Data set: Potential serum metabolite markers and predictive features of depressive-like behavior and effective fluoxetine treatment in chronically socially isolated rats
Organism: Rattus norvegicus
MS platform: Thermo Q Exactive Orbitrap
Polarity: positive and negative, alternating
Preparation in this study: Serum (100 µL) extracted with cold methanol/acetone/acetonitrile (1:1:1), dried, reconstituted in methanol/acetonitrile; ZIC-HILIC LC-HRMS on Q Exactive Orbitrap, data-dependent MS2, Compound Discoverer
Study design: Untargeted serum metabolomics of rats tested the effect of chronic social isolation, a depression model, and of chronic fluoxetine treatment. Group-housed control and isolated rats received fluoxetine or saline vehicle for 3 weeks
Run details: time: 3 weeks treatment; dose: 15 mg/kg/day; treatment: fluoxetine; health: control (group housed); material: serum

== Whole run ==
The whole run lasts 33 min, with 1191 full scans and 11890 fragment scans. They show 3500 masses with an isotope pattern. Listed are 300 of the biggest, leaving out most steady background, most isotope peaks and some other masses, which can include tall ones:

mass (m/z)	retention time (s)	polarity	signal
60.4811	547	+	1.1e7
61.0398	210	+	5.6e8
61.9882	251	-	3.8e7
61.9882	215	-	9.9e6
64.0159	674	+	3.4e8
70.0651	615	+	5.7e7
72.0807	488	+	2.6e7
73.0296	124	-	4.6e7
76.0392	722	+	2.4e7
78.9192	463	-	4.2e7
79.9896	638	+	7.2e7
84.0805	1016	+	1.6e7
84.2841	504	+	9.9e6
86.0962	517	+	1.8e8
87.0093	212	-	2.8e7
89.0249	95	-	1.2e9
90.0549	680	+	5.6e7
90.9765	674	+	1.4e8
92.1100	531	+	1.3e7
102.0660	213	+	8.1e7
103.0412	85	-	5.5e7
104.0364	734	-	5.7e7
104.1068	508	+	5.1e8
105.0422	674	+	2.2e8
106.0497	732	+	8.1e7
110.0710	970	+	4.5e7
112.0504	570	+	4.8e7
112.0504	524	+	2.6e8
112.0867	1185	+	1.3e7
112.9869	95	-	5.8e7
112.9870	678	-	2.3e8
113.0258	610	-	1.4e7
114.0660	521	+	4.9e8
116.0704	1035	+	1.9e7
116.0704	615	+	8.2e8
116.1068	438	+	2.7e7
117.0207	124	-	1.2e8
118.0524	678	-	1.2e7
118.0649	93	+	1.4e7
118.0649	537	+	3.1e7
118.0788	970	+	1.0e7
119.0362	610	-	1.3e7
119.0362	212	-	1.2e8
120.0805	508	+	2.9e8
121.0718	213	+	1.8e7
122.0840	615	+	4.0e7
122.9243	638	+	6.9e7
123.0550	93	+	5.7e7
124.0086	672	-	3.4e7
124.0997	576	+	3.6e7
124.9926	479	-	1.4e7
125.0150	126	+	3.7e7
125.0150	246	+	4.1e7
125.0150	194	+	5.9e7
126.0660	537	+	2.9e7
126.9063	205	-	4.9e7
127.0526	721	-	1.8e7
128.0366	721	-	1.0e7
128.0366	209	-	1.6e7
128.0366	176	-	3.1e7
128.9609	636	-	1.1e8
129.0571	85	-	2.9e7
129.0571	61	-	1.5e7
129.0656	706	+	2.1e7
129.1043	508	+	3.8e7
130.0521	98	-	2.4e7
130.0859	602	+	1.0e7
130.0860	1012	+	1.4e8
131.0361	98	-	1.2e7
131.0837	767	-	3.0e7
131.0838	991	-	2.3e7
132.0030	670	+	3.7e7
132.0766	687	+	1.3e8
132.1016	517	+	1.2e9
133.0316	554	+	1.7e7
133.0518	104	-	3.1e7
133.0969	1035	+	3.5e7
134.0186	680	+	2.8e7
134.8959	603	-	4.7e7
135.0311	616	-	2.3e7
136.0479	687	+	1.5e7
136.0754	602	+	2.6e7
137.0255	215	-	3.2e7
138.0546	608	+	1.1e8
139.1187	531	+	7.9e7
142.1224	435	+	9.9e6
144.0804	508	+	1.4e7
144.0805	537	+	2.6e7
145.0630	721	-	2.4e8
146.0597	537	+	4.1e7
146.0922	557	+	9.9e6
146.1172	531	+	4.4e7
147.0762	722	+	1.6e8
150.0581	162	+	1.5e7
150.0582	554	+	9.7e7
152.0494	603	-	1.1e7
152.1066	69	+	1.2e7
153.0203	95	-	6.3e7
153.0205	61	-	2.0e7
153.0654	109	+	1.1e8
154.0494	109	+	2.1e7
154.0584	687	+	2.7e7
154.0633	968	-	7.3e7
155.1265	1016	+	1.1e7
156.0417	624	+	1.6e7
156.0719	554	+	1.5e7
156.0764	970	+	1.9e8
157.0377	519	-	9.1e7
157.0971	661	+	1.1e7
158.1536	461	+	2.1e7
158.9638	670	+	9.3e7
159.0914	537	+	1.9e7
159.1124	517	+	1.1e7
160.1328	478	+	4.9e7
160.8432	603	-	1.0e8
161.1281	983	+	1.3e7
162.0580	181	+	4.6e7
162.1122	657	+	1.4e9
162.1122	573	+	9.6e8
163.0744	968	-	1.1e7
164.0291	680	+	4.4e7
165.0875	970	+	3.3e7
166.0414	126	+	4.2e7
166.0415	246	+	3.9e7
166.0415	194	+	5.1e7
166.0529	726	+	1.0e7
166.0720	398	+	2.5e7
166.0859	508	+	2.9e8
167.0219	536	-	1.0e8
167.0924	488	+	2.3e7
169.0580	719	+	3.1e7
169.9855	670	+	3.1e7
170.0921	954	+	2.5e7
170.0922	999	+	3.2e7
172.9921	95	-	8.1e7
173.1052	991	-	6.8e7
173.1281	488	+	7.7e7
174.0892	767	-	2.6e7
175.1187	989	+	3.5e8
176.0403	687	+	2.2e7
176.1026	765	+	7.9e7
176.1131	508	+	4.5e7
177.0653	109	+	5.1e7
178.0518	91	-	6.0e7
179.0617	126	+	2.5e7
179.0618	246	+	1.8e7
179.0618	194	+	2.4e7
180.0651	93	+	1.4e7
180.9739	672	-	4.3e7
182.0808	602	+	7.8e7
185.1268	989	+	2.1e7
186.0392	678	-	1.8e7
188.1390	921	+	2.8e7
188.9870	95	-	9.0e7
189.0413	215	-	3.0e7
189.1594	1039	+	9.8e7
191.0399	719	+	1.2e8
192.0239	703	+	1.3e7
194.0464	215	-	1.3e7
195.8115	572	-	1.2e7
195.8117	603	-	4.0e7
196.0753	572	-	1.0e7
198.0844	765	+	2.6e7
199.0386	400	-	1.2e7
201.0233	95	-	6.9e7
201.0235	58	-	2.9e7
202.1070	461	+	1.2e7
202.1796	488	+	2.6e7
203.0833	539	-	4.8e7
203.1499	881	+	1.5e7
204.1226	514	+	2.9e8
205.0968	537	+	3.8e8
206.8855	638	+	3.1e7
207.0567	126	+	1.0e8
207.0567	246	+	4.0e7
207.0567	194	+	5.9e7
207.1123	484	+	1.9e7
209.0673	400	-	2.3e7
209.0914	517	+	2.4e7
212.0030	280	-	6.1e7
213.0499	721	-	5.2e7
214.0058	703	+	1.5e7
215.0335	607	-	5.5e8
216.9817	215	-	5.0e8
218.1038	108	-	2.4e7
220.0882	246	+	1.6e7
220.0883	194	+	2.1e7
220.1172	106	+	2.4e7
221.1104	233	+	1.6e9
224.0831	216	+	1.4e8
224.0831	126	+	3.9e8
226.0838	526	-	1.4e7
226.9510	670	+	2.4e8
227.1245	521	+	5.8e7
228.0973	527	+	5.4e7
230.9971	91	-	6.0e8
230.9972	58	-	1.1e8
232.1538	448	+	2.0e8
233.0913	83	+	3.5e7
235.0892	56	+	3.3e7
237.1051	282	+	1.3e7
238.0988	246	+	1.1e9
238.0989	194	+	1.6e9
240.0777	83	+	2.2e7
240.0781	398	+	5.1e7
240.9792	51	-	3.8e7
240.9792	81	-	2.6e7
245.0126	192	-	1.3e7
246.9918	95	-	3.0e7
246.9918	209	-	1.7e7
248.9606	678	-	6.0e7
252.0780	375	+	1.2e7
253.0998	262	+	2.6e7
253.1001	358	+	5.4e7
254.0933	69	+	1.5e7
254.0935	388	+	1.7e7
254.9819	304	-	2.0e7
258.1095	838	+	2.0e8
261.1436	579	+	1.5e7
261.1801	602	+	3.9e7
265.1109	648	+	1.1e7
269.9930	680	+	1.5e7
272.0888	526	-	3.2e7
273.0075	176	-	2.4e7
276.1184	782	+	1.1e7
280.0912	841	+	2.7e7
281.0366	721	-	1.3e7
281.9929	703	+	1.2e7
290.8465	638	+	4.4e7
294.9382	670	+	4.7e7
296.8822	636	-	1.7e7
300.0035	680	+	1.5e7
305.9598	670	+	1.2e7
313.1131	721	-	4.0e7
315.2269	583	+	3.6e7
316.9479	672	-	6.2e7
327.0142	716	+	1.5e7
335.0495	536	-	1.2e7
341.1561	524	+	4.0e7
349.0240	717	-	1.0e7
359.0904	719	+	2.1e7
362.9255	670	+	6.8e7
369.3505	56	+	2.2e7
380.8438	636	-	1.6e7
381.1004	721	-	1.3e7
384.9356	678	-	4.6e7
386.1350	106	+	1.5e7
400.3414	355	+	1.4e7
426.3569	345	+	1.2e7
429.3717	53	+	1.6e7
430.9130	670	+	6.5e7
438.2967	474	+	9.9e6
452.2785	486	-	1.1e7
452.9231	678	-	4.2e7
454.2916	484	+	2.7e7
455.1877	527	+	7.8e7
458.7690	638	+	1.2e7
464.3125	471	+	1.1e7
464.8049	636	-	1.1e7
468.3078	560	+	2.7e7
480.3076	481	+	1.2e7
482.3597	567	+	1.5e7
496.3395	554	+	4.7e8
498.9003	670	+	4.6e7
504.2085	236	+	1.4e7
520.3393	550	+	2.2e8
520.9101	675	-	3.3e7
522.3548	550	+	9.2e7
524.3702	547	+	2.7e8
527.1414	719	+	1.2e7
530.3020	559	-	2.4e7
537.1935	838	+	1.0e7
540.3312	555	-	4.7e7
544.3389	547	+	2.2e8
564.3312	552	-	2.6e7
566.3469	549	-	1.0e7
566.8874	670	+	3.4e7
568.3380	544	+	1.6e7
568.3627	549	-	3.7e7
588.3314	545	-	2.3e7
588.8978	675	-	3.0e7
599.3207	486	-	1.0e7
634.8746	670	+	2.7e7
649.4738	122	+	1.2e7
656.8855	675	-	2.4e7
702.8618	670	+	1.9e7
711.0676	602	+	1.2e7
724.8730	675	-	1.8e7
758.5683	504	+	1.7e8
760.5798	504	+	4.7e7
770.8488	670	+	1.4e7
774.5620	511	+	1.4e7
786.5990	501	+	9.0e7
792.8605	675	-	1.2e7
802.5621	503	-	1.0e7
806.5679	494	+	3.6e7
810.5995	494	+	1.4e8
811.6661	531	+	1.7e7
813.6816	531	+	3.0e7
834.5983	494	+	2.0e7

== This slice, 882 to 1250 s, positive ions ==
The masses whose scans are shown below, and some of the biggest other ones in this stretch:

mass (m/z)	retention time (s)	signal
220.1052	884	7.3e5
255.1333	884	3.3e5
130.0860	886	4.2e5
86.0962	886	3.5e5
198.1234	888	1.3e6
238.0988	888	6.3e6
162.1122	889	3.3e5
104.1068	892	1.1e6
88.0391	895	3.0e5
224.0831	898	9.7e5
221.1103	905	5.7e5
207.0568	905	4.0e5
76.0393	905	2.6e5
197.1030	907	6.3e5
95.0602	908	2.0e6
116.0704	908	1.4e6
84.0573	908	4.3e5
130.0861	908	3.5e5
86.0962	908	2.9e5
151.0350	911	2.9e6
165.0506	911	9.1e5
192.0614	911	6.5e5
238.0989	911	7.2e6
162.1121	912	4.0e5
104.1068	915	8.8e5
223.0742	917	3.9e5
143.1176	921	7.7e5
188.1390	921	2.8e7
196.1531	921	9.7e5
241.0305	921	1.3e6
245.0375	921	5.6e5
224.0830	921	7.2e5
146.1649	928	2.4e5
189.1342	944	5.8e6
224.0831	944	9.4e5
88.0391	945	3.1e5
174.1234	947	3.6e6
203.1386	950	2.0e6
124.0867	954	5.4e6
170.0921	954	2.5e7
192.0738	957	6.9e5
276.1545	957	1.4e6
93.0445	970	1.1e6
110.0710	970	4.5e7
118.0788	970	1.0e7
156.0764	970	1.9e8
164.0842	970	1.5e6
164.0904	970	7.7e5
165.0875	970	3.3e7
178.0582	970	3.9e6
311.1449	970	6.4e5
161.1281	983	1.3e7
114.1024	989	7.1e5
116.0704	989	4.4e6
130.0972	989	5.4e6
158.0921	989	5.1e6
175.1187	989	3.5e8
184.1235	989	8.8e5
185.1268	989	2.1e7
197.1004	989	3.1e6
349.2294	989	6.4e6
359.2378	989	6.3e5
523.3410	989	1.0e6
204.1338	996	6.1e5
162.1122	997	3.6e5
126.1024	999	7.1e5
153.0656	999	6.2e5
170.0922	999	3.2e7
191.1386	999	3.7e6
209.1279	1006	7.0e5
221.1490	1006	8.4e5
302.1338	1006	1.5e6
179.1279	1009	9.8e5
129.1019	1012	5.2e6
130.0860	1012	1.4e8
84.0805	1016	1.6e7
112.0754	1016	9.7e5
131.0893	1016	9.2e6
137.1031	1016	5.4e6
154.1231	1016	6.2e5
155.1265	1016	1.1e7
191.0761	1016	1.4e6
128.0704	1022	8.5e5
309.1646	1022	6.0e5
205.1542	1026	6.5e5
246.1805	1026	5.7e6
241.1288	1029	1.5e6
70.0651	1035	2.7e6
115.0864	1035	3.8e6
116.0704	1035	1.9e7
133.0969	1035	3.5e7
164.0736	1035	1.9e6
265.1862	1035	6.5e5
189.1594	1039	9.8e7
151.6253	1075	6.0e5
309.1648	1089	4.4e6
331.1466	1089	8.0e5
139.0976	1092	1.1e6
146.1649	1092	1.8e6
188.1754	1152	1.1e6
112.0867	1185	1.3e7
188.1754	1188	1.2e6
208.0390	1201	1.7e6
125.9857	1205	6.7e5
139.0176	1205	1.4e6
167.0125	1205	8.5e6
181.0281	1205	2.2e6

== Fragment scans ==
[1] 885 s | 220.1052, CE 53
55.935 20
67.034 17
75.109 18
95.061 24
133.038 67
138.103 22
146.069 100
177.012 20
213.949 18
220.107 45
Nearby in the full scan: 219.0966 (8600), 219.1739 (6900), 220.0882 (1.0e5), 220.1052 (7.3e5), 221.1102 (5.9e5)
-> No formula scored well. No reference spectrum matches.

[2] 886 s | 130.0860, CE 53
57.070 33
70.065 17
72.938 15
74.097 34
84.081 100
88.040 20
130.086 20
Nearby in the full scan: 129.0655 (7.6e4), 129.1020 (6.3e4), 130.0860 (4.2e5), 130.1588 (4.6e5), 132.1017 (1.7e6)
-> Likely formula C6H11NO2 ([M+H]+, ion C6H12NO2+). Estimated probability 0.96. Likely class: Carboxylic acids and derivatives.
Fragment ions:
  130.086: C6H12NO2+ precursor
  88.040: C3H6NO2+ (loss of C3H6)
  84.081: C5H10N+ (loss of CH2O2)
  74.097: C4H12N+ (loss of C2O2)
  70.065: C4H8N+ (loss of C2H4O2)
  57.070: C4H9+ (loss of C2H3NO2)
Ranked candidates for C6H11NO2 [M+H]+:
  16% Pipecolic acid, O=C(O)C1CCCCN1
  4% 2-iminohexanoic acid, CCCCC(=N)C(=O)O
  80% something else

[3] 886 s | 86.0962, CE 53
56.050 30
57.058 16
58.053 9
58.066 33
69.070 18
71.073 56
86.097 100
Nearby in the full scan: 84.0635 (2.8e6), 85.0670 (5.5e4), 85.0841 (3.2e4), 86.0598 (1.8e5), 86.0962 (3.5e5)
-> Ion formula C5H12N+; adduct and structure open. Estimated probability 1.00.
Fragment ions:
  86.097: C5H12N+ precursor
  69.070: C5H9+ (loss of NH3)
  58.066: C3H8N+ (loss of C2H4)
  56.050: C3H6N+ (loss of C2H6)

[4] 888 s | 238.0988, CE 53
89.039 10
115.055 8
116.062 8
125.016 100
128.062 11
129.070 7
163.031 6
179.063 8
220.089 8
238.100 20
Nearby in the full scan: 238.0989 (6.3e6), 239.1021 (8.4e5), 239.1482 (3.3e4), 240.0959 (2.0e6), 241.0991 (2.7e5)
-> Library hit: Ketamine; C13H16ClNO; [M+H]+; CNC1(c2ccccc2Cl)CCCCC1=O. Class: Benzenoids / Benzene and substituted derivatives.
Fragment ions:
  238.100: C13H17ClNO+ precursor
  163.031: C10H8Cl+ (loss of C3H9NO)
  129.070: C10H9+ (loss of C3H8ClNO)
  128.062: C10H8+•
  125.016: C7H6Cl+ chlorobenzyl
  115.055: C9H7+ (loss of C4H10ClNO)
  89.039: C7H5+ (loss of C6H12ClNO)

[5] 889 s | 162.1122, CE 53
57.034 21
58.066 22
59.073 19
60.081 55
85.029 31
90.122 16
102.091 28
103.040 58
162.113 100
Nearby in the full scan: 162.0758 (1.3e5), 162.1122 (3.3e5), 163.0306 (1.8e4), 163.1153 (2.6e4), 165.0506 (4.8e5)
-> Ion formula C7H16NO3+; adduct and structure open. Estimated probability 1.00. Likely class: Organonitrogen compounds.
Fragment ions:
  162.113: C7H16NO3+ precursor
  103.040: C4H7O3+ (loss of C3H9N)
  102.091: C5H12NO+ (loss of C2H4O2)
  85.029: C4H5O2+
  60.081: C3H10N+ (loss of C4H6O3)
  58.066: C3H8N+ (loss of C4H8O3)
  57.034: C3H5O+ (loss of C4H11NO2)

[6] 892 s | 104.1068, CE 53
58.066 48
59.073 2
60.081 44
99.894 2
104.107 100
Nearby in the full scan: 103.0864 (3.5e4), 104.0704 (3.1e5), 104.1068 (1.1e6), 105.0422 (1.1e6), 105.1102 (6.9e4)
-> Best structure, with high confidence: Choline, C[N+](C)(C)CCO (C5H14NO, [M]+). Estimated probability 0.92. Likely class: Organonitrogen compounds.
Fragment ions:
  104.107: C5H14NO+ precursor
  60.081: C3H10N+ protonated trimethylamine
  58.066: C3H8N+ dimethyliminium
Ranked candidates for C5H14NO [M]+:
  92% Choline, C[N+](C)(C)CCO
  8% something else

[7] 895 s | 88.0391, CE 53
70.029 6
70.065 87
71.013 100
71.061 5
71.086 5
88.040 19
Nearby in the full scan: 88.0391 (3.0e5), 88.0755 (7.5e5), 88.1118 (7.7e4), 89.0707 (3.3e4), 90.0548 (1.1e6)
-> Ion formula C3H6NO2+; adduct and structure open. This scan alone may not settle the call. Estimated probability 0.97. The spectrum may be mixed.
Fragment ions:
  88.040: C3H6NO2+ precursor
  71.013: C3H3O2+ (loss of NH3)
  70.029: C3H4NO+ (loss of H2O)

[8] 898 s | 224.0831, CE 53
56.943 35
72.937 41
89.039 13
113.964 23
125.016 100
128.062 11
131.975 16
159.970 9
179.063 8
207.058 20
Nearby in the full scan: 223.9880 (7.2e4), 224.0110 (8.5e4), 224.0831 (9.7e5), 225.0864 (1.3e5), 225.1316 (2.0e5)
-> Ion formula C12H15ClNO+; adduct and structure open. Estimated probability 1.00. Likely class: Benzene and substituted derivatives.
Fragment ions:
  207.058: C12H12ClO+ (loss of NH3)
  179.063: C11H12Cl+ (loss of CH3NO)
  128.062: C10H8+•
  125.016: C7H6Cl+ (loss of C5H9NO)
  89.039: C7H5+ (loss of C5H10ClNO)

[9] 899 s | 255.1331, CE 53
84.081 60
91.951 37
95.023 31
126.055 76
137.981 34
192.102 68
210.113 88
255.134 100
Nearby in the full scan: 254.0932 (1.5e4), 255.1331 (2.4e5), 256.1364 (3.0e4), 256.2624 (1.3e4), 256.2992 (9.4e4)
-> Likely formula C12H18N2O4 ([M+H]+, ion C12H19N2O4+). Estimated probability 0.94. Likely class: Carboxylic acids and derivatives.
Fragment ions:
  255.134: C12H19N2O4+ precursor
  210.113: C11H16NO3+ (loss of CH3NO)
  192.102: C11H14NO2+ (loss of CH5NO2)
  126.055: C6H8NO2+ (loss of C6H11NO2)
  84.081: C5H10N+ (loss of C7H9NO4)

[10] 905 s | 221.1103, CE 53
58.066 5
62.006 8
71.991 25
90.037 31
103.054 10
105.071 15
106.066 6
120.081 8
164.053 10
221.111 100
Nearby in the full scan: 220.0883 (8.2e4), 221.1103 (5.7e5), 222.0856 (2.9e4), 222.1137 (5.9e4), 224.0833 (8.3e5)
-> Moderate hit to Xylazine, c1(C)cccc(C)c1NC1=NCCCS1; C12H16N2S as [M+H]+. The formula is firmer than the structure. Belongs to Benzenoids / Benzene and substituted derivatives.
Fragment ions:
  221.111: C12H17N2S+ precursor
  164.053: C9H10NS+ (loss of C3H7N)
  120.081: C8H10N+ (loss of C4H7NS)
  106.066: C7H8N+ (loss of C5H9NS)
  105.071: C8H9+ (loss of C4H8N2S)
  103.054: C8H7+ (loss of C4H10N2S)
  90.037: C3H8NS+ (loss of C9H9N)
  71.991: C2H2NS+ (loss of C10H15N)
  62.006: CH4NS+ (loss of C11H13N)
  58.066: C3H8N+ (loss of C9H9NS)

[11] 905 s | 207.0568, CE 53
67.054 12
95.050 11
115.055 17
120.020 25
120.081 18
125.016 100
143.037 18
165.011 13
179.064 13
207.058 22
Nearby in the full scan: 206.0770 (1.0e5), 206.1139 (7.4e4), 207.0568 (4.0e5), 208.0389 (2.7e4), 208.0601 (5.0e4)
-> Formula only (level 4): ion C12H12ClO+; adduct uncertain.
Fragment ions:
  207.058: C12H12ClO+ precursor
  179.064: C11H12Cl+ (loss of CO)
  165.011: C9H6ClO+ (loss of C3H6)
  125.016: C7H6Cl+ (loss of C5H6O)
  115.055: C9H7+ (loss of C3H5ClO)
  95.050: C6H7O+ (loss of C6H5Cl)
  67.054: C5H7+ (loss of C7H5ClO)

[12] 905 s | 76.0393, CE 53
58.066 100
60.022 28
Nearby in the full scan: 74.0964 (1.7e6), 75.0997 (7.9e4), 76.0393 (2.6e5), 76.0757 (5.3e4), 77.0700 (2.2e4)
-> Tentative composition C2H6NO2+. This scan alone may not settle the call. Much of the strong signal is not assigned to this ion.

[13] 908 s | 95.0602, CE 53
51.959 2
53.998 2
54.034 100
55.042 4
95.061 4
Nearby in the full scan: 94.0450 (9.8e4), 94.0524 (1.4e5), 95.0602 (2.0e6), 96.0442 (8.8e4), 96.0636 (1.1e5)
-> Ion formula C5H7N2+; adduct and structure open. May be an in-source fragment. Estimated probability 1.00.
Fragment ions:
  95.061: C5H7N2+ precursor
  54.034: C3H4N+ (loss of C2H3N)

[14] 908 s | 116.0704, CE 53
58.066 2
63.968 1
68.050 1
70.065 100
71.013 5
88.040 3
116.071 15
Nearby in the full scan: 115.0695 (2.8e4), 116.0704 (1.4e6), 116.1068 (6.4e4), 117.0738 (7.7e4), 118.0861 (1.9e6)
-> Likely formula C5H9NO2 ([M+H]+, ion C5H10NO2+). Estimated probability 0.88. Likely class: Carboxylic acids and derivatives.
Fragment ions:
  116.071: C5H10NO2+ precursor
  71.013: C3H3O2+ (loss of C2H7N)
  70.065: C4H8N+ (loss of CH2O2)
Ranked candidates for C5H9NO2 [M+H]+:
  41% Proline, O=C(O)C1CCCN1
  59% something else

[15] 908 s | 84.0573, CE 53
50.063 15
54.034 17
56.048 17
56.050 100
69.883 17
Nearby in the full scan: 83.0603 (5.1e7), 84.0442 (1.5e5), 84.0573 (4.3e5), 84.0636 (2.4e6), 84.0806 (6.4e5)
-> No formula scored well. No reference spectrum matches. The spectrum may be mixed.

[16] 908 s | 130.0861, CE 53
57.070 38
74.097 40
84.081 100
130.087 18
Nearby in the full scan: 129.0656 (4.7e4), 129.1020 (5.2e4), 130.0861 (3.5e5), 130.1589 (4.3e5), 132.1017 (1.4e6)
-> Ion formula C6H12NO2+; adduct and structure open. May be an in-source fragment. Estimated probability 1.00.
Fragment ions:
  130.087: C6H12NO2+ precursor
  84.081: C5H10N+ (loss of CH2O2)
  74.097: C4H12N+ (loss of C2O2)
  57.070: C4H9+ (loss of C2H3NO2)

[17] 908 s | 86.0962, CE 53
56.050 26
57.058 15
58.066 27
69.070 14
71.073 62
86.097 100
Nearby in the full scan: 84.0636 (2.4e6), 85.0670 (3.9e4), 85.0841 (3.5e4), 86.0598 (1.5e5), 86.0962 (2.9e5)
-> Ion formula C5H12N+; adduct and structure open. Estimated probability 1.00.
Fragment ions:
  86.097: C5H12N+ precursor
  69.070: C5H9+ (loss of NH3)
  58.066: C3H8N+ (loss of C2H4)
  56.050: C3H6N+ (loss of C2H6)

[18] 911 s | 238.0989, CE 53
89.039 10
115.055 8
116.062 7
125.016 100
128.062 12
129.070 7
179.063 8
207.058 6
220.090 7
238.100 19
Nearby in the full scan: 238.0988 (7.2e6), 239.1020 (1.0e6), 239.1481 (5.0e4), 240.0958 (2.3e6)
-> [M+H]+ of Ketamine (C13H16ClNO); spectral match. CNC1(c2ccccc2Cl)CCCCC1=O.
Fragment ions:
  238.100: C13H17ClNO+ precursor
  129.070: C10H9+ (loss of C3H8ClNO)
  128.062: C10H8+•
  125.016: C7H6Cl+ chlorobenzyl
  115.055: C9H7+ (loss of C4H10ClNO)
  89.039: C7H5+ (loss of C6H12ClNO)

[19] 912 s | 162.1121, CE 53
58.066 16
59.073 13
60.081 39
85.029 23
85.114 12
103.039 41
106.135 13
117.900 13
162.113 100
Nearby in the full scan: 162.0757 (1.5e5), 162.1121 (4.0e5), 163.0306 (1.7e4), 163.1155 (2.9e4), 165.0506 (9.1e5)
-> Ion formula C7H16NO3+; adduct and structure open. Estimated probability 1.00.
Fragment ions:
  162.113: C7H16NO3+ precursor
  103.039: C4H7O3+ (loss of C3H9N)
  85.029: C4H5O2+
  60.081: C3H10N+ (loss of C4H6O3)
  58.066: C3H8N+ (loss of C4H8O3)

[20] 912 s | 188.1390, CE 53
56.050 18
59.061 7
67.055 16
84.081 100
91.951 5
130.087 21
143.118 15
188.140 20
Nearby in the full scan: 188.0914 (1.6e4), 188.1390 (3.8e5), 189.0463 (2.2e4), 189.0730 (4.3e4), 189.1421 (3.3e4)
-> NIL, C8H17N3O2, [M+H]+, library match (level 2). SMILES CC(N)=NCCCCC(N)C(=O)O. Class: Carboxylic acids and derivatives.
Fragment ions:
  188.140: C8H18N3O2+ precursor
  143.118: C7H15N2O+ (loss of CH3NO)
  130.087: C6H12NO2+ (loss of C2H6N2)
  84.081: C5H10N+ (loss of C3H8N2O2)
  67.055: C5H7+ (loss of C3H11N3O2)
  59.061: C2H7N2+ (loss of C6H11NO2)
  56.050: C3H6N+ (loss of C5H12N2O2)

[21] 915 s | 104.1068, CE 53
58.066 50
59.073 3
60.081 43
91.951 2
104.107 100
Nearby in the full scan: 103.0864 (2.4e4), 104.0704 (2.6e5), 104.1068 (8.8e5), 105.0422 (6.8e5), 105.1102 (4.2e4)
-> Best structure, with high confidence: Choline, C[N+](C)(C)CCO (C5H14NO, [M]+). Estimated probability 0.92. Likely class: Organonitrogen compounds.
Fragment ions:
  104.107: C5H14NO+ precursor
  60.081: C3H10N+ protonated trimethylamine
  58.066: C3H8N+ dimethyliminium
Ranked candidates for C5H14NO [M]+:
  92% Choline, C[N+](C)(C)CCO
  8% something else

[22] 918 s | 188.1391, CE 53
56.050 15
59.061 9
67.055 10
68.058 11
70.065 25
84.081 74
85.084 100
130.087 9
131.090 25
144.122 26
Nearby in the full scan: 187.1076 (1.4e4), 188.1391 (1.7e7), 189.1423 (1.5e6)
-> Ion formula C8H18N3O2+; adduct and structure open. Much of the strong signal is not assigned to this ion.

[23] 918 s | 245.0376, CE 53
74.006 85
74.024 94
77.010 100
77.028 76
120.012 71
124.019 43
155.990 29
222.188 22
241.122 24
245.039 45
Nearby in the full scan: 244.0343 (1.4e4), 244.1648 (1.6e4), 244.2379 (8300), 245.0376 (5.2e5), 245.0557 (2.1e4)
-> No formula scored well. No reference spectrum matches.

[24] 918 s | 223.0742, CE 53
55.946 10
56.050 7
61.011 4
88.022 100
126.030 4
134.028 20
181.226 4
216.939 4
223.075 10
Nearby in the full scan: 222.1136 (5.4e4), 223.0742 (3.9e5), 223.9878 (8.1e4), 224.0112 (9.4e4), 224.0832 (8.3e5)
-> [M+H]+ of C7H14N2O4S, probably Cystathionine, NC(CCSCC(N)C(=O)O)C(=O)O. Estimated probability 0.88. Likely class: Carboxylic acids and derivatives.
Fragment ions:
  223.075: C7H15N2O4S+ precursor
  134.028: C4H8NO2S+ (loss of C3H7NO2)
  88.022: C3H6NS+ (loss of C4H9NO4)
  56.050: C3H6N+ (loss of C4H9NO4S)
Ranked candidates for C7H14N2O4S [M+H]+:
  88% Cystathionine, NC(CCSCC(N)C(=O)O)C(=O)O
  12% something else

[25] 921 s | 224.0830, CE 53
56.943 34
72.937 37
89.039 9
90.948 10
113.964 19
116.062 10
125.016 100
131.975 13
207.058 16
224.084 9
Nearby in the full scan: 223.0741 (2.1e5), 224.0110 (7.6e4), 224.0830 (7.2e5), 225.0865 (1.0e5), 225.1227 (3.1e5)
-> Ion formula C12H15ClNO+; adduct and structure open. Estimated probability 1.00. Likely class: Benzene and substituted derivatives.
Fragment ions:
  224.084: C12H15ClNO+ precursor
  207.058: C12H12ClO+ (loss of NH3)
  125.016: C7H6Cl+ (loss of C5H9NO)
  89.039: C7H5+ (loss of C5H10ClNO)

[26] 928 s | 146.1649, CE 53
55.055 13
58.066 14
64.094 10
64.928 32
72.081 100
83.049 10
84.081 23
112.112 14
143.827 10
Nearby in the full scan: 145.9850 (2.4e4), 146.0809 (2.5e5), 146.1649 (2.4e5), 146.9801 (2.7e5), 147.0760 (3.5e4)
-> [M+H]+ of C7H19N3; probably spermidine, NCCCCNCCCN or a near isomer. Estimated probability 0.86. Likely class: Organonitrogen compounds. The spectrum may be mixed.
Fragment ions:
  72.081: C4H10N+ (loss of C3H10N2)
  58.066: C3H8N+ (loss of C4H12N2)
  55.055: C4H7+
Ranked candidates for C7H19N3 [M+H]+:
  43% spermidine, NCCCCNCCCN
  57% something else

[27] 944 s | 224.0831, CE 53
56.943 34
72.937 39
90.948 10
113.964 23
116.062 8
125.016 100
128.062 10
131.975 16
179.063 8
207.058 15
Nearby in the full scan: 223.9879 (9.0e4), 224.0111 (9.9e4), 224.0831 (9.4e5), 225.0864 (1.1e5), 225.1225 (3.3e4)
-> Ion formula C12H15ClNO+; adduct and structure open. Much of the strong signal is not assigned to this ion.

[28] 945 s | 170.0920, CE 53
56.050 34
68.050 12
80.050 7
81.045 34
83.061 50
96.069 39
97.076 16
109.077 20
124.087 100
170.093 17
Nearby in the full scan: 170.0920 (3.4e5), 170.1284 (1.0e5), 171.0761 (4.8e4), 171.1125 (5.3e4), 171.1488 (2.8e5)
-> [M+H]+ of C7H11N3O2, probably 1-Methyl-L-histidine, Cn1cnc(CC(N)C(=O)O)c1. Estimated probability 0.87. Likely class: Carboxylic acids and derivatives.
Fragment ions:
  170.093: C7H12N3O2+ precursor
  124.087: C6H10N3+ (loss of CH2O2)
  109.077: C6H9N2+ (loss of CH3NO2)
  97.076: C5H9N2+ (loss of C2H3NO2)
  83.061: C4H7N2+ (loss of C3H5NO2)
  81.045: C4H5N2+ (loss of C3H7NO2)
  80.050: C5H6N+ (loss of C2H6N2O2)
  68.050: C4H6N+ (loss of C3H6N2O2)
  56.050: C3H6N+ (loss of C4H6N2O2)
Ranked candidates for C7H11N3O2 [M+H]+:
  87% 1-Methyl-L-histidine, Cn1cnc(CC(N)C(=O)O)c1
  13% something else

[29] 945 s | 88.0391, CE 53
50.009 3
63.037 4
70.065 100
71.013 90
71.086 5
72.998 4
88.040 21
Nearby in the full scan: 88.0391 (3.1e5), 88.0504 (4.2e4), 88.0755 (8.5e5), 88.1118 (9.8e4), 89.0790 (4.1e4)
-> Ion formula C3H6NO2+; adduct and structure open. The spectrum may be mixed.

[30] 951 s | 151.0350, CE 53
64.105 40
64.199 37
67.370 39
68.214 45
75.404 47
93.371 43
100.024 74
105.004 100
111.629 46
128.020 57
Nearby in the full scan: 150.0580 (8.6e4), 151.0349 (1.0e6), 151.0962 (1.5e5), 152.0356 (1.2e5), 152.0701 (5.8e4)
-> Likely magnesium adduct ion: MgC5H7N2O2+. Estimated probability 0.50.

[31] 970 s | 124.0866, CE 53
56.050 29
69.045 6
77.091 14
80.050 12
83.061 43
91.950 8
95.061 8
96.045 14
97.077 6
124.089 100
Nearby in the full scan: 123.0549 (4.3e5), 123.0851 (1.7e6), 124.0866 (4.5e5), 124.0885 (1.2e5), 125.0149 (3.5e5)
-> Losses from the precursor: HCN to 97.077. No formula scored well. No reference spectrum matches.

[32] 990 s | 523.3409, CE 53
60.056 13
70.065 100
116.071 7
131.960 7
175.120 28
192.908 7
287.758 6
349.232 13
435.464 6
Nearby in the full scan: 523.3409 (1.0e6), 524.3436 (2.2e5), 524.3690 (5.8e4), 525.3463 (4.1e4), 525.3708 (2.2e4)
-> No formula scored well. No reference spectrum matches.

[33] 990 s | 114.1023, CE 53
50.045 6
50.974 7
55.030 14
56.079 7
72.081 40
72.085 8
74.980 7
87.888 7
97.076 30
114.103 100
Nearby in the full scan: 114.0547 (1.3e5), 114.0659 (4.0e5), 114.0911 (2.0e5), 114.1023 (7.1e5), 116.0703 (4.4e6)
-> Ion formula C5H12N3+; adduct and structure open. This scan alone may not settle the call. Estimated probability 0.97. The spectrum may be mixed.
Fragment ions:
  114.103: C5H12N3+ precursor
  97.076: C5H9N2+ (loss of NH3)
  72.081: C4H10N+ (loss of CH2N2)
  55.030: C2H3N2+ (loss of C3H9N)
Ranked candidates for C5H11N3 [M+H]+:
  22% pyrrolidine-1-carboximidamide, N=C(N)N1CCCC1
  5% 1,4-dimethyl-4,5-dihydroimidazol-2-amine, CC1CN(C)C(N)=N1
  3% 1-methyl-1-[(Z)-prop-1-enyl]guanidine, CC=CN(C)C(=N)N
  70% something else

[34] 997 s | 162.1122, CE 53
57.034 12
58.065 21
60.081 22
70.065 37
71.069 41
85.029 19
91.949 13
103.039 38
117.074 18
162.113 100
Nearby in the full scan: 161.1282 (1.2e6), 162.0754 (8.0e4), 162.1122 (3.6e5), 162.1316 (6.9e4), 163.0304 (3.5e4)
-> Ion formula C7H16NO3+; adduct and structure open. Estimated probability 1.00.
Fragment ions:
  162.113: C7H16NO3+ precursor
  103.039: C4H7O3+ (loss of C3H9N)
  85.029: C4H5O2+
  70.065: C4H8N+ (loss of C3H8O3)
  60.081: C3H10N+ (loss of C4H6O3)
  58.065: C3H8N+ (loss of C4H8O3)
  57.034: C3H5O+ (loss of C4H11NO2)

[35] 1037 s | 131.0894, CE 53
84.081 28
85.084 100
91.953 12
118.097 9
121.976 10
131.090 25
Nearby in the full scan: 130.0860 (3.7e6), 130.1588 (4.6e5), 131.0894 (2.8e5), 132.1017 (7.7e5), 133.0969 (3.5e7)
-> Ion formula C6H12NO2+; adduct and structure open. The selected precursor is its M+1 isotope peak.

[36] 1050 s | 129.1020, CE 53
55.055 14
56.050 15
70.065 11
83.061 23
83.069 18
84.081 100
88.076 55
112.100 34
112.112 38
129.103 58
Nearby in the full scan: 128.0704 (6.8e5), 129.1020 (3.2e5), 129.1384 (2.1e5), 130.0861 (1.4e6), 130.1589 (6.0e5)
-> Ion formula C6H13N2O+; adduct and structure open. Estimated probability 1.00.
Fragment ions:
  129.103: C6H13N2O+ precursor
  88.076: C4H10NO+ (loss of C2H3N)
  84.081: C5H10N+ (loss of CH3NO)
  83.061: C4H7N2+ (loss of C2H6O)
  70.065: C4H8N+ (loss of C2H5NO)
  56.050: C3H6N+ (loss of C3H7NO)
  55.055: C4H7+ (loss of C2H6N2O)

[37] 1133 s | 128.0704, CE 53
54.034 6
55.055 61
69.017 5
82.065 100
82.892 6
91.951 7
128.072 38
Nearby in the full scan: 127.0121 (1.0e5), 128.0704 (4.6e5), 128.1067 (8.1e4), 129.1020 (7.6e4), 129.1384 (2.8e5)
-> Ion formula C6H10NO2+; adduct and structure open. Estimated probability 1.00.
Fragment ions:
  128.072: C6H10NO2+ precursor
  82.065: C5H8N+ (loss of CH2O2)
  55.055: C4H7+ (loss of C2H3NO2)
  54.034: C3H4N+ (loss of C3H6O2)

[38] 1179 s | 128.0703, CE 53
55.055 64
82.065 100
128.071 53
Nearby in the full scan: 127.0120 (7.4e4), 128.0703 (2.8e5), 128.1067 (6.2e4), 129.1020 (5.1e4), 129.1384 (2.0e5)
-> Ion formula C6H10NO2+; adduct and structure open. Estimated probability 1.00.
Fragment ions:
  128.071: C6H10NO2+ precursor
  82.065: C5H8N+ (loss of CH2O2)
  55.055: C4H7+ (loss of C2H3NO2)
Ranked candidates:
  19% O=C(O)C1=NCCCC1 as [M+H]+
  7% Isoguvacine, O=C(O)C1=CCNCC1 as [M+H]+
  4% O=C(O)C1CCC(O)CN1 as [M+H-H2O]+
  4% 4-Methylene-proline, C=C1CNC(C(=O)O)C1 as [M+H]+
  66% something else

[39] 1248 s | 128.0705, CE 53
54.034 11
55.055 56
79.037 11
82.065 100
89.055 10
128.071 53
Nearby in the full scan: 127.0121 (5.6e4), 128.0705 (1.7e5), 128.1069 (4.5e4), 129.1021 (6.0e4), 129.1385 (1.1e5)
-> Losses from the precursor: CH2O2 to 82.065. Candidate ion formulas, none certain: C6H10NO2+, score 0.84. If right, neutral C6H9NO2, [M+H]+. If C6H10NO2+: fragments: 82.065 C5H8N+, 55.055 C4H7+, 54.034 C3H4N+. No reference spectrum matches.

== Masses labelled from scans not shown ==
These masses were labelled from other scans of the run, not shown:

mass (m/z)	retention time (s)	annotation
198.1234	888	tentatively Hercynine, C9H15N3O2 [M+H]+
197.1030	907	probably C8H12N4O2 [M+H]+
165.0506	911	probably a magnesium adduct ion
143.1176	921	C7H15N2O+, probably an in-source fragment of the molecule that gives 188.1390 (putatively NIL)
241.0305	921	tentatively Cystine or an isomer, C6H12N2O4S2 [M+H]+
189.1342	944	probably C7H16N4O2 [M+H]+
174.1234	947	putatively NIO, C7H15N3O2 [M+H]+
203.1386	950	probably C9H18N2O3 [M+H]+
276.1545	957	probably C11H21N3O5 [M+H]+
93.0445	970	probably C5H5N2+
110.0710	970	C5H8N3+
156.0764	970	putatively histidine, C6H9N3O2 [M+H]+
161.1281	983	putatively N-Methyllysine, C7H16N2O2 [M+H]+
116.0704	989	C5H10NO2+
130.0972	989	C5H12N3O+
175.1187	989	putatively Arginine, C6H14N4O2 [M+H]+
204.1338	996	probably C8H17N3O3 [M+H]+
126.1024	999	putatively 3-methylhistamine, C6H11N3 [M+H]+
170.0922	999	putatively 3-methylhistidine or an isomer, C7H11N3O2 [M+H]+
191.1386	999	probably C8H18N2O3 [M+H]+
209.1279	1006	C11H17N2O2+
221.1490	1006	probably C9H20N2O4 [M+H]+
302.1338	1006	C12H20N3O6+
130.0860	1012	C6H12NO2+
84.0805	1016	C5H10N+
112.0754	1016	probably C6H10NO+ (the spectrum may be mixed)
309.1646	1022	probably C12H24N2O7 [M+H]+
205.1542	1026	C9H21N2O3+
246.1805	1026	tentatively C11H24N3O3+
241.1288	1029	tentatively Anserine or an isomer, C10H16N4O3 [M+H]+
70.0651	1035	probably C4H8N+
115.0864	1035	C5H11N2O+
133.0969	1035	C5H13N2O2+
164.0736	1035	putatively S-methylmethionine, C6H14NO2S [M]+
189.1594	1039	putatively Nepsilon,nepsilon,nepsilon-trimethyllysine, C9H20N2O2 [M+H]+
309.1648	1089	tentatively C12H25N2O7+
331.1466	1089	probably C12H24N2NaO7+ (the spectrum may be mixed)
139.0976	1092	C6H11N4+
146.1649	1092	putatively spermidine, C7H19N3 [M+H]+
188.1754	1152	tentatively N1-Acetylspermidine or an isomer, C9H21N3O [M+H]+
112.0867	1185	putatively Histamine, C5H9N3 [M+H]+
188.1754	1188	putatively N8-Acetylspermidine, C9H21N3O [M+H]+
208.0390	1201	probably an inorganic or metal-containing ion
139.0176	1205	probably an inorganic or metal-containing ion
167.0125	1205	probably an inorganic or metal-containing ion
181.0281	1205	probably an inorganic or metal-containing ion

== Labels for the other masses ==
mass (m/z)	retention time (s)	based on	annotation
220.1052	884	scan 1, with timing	probably [M+Na]+ of the molecule that gives 198.1234 (tentatively Hercynine)
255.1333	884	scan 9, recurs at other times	probably C12H18N2O4 [M+H]+ (perhaps background, or a peak's tail)
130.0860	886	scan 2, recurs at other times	probably C6H11NO2 [M+H]+ (perhaps background, or a peak's tail)
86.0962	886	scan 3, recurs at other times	C5H12N+ (perhaps background, or a peak's tail)
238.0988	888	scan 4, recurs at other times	putatively Ketamine, C13H16ClNO [M+H]+ (perhaps background, or a peak's tail)
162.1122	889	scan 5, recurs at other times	C7H16NO3+ (perhaps background, or a peak's tail)
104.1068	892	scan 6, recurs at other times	Choline, C5H14NO [M]+ (perhaps background, or a peak's tail)
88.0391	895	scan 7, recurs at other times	probably C3H6NO2+ (the spectrum may be mixed) (perhaps background, or a peak's tail)
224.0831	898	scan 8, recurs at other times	C12H15ClNO+ (perhaps background, or a peak's tail)
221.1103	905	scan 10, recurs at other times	tentatively Xylazine or an isomer, C12H16N2S [M+H]+ (perhaps background, or a peak's tail)
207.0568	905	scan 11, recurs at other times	C12H12ClO+ (perhaps background, or a peak's tail)
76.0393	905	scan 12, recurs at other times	tentatively C2H6NO2+ (the spectrum may be mixed) (perhaps background, or a peak's tail)
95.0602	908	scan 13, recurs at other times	C5H7N2+ (perhaps background, or a peak's tail)
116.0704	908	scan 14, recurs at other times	probably C5H9NO2 [M+H]+ (perhaps background, or a peak's tail)
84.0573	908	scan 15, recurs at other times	unlabelled (perhaps background, or a peak's tail)
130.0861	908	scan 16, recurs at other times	C6H12NO2+ (perhaps background, or a peak's tail)
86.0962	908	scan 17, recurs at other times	C5H12N+ (perhaps background, or a peak's tail)
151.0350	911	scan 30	probably a magnesium adduct ion
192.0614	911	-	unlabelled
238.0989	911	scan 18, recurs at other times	putatively Ketamine, C13H16ClNO [M+H]+ (perhaps background, or a peak's tail)
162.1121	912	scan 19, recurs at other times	C7H16NO3+ (perhaps background, or a peak's tail)
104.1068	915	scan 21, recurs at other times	Choline, C5H14NO [M]+ (perhaps background, or a peak's tail)
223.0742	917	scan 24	likely Cystathionine, C7H14N2O4S [M+H]+
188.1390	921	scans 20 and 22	putatively NIL, C8H17N3O2 [M+H]+
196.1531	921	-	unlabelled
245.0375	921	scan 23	unlabelled
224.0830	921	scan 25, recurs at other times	C12H15ClNO+ (perhaps background, or a peak's tail)
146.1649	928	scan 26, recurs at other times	likely spermidine or an isomer, C7H19N3 [M+H]+ (the spectrum may be mixed) (perhaps background, or a peak's tail)
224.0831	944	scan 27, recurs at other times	probably C12H15ClNO+ (the spectrum may be mixed) (perhaps background, or a peak's tail)
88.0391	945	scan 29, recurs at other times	probably C3H6NO2+ (the spectrum may be mixed) (perhaps background, or a peak's tail)
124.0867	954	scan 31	unlabelled
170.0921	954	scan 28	likely 1-Methyl-L-histidine, C7H11N3O2 [M+H]+
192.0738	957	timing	probably [M+Na]+ of the molecule that gives 170.0921 (likely 1-Methyl-L-histidine)
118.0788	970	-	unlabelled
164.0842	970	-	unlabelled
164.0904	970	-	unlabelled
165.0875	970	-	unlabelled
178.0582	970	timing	probably [M+Na]+ of the molecule that gives 156.0764 (putatively histidine)
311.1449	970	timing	probably [2M+H]+ of the molecule that gives 156.0764 (putatively histidine)
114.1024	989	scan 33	probably C5H12N3+ (the spectrum may be mixed)
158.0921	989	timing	probably [M+H-NH3]+ of the molecule that gives 175.1187 (putatively Arginine)
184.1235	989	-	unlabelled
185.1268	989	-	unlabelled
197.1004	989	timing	probably [M+Na]+ of the molecule that gives 175.1187 (putatively Arginine)
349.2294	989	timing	probably [2M+H]+ of the molecule that gives 175.1187 (putatively Arginine)
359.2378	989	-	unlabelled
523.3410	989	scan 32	unlabelled
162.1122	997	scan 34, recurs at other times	C7H16NO3+ (perhaps background, or a peak's tail)
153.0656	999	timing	probably [M+H-NH3]+ of the molecule that gives 170.0922 (putatively 3-methylhistidine or an isomer)
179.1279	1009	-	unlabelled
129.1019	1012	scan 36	C6H13N2O+
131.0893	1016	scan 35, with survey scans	probably an isotope peak of 130.0860
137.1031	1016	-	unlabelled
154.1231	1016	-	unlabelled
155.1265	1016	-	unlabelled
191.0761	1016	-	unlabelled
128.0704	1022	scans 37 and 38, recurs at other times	C6H10NO2+ (perhaps background, or a peak's tail)
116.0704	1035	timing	probably [M+H-NH3]+ of the molecule that gives 133.0969 (C5H12N2O2)
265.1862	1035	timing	probably [2M+H]+ of the molecule that gives 133.0969 (C5H12N2O2)
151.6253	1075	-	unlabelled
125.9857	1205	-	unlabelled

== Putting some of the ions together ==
- At 888 s, 2 masses probably come from one molecule, tentatively Hercynine (C9H15N3O2): 198.1234 [M+H]+ and 220.1052 [M+Na]+.
- At 921 s, 2 masses probably come from one molecule, putatively NIL (C8H17N3O2): 188.1390 [M+H]+ and 143.1176 fragment.
- At 954 s, 2 masses probably come from one molecule, likely 1-Methyl-L-histidine (C7H11N3O2): 170.0921 [M+H]+ and 192.0738 [M+Na]+.
- At 970 s, 3 masses probably come from one molecule, putatively histidine (C6H9N3O2): 156.0764 [M+H]+, 178.0582 [M+Na]+ and 311.1449 [2M+H]+.
- At 989 s, 4 masses probably come from one molecule, putatively Arginine (C6H14N4O2): 175.1187 [M+H]+, 197.1004 [M+Na]+, 349.2294 [2M+H]+ and 158.0921 [M+H-NH3]+.
- At 999 s, 2 masses probably come from one molecule, putatively 3-methylhistidine or an isomer (C7H11N3O2): 170.0922 [M+H]+ and 153.0656 [M+H-NH3]+.
- At 1035 s, 3 masses probably come from one molecule, C5H12N2O2: 133.0969 [M+H]+, 265.1862 [2M+H]+ and 116.0704 [M+H-NH3]+.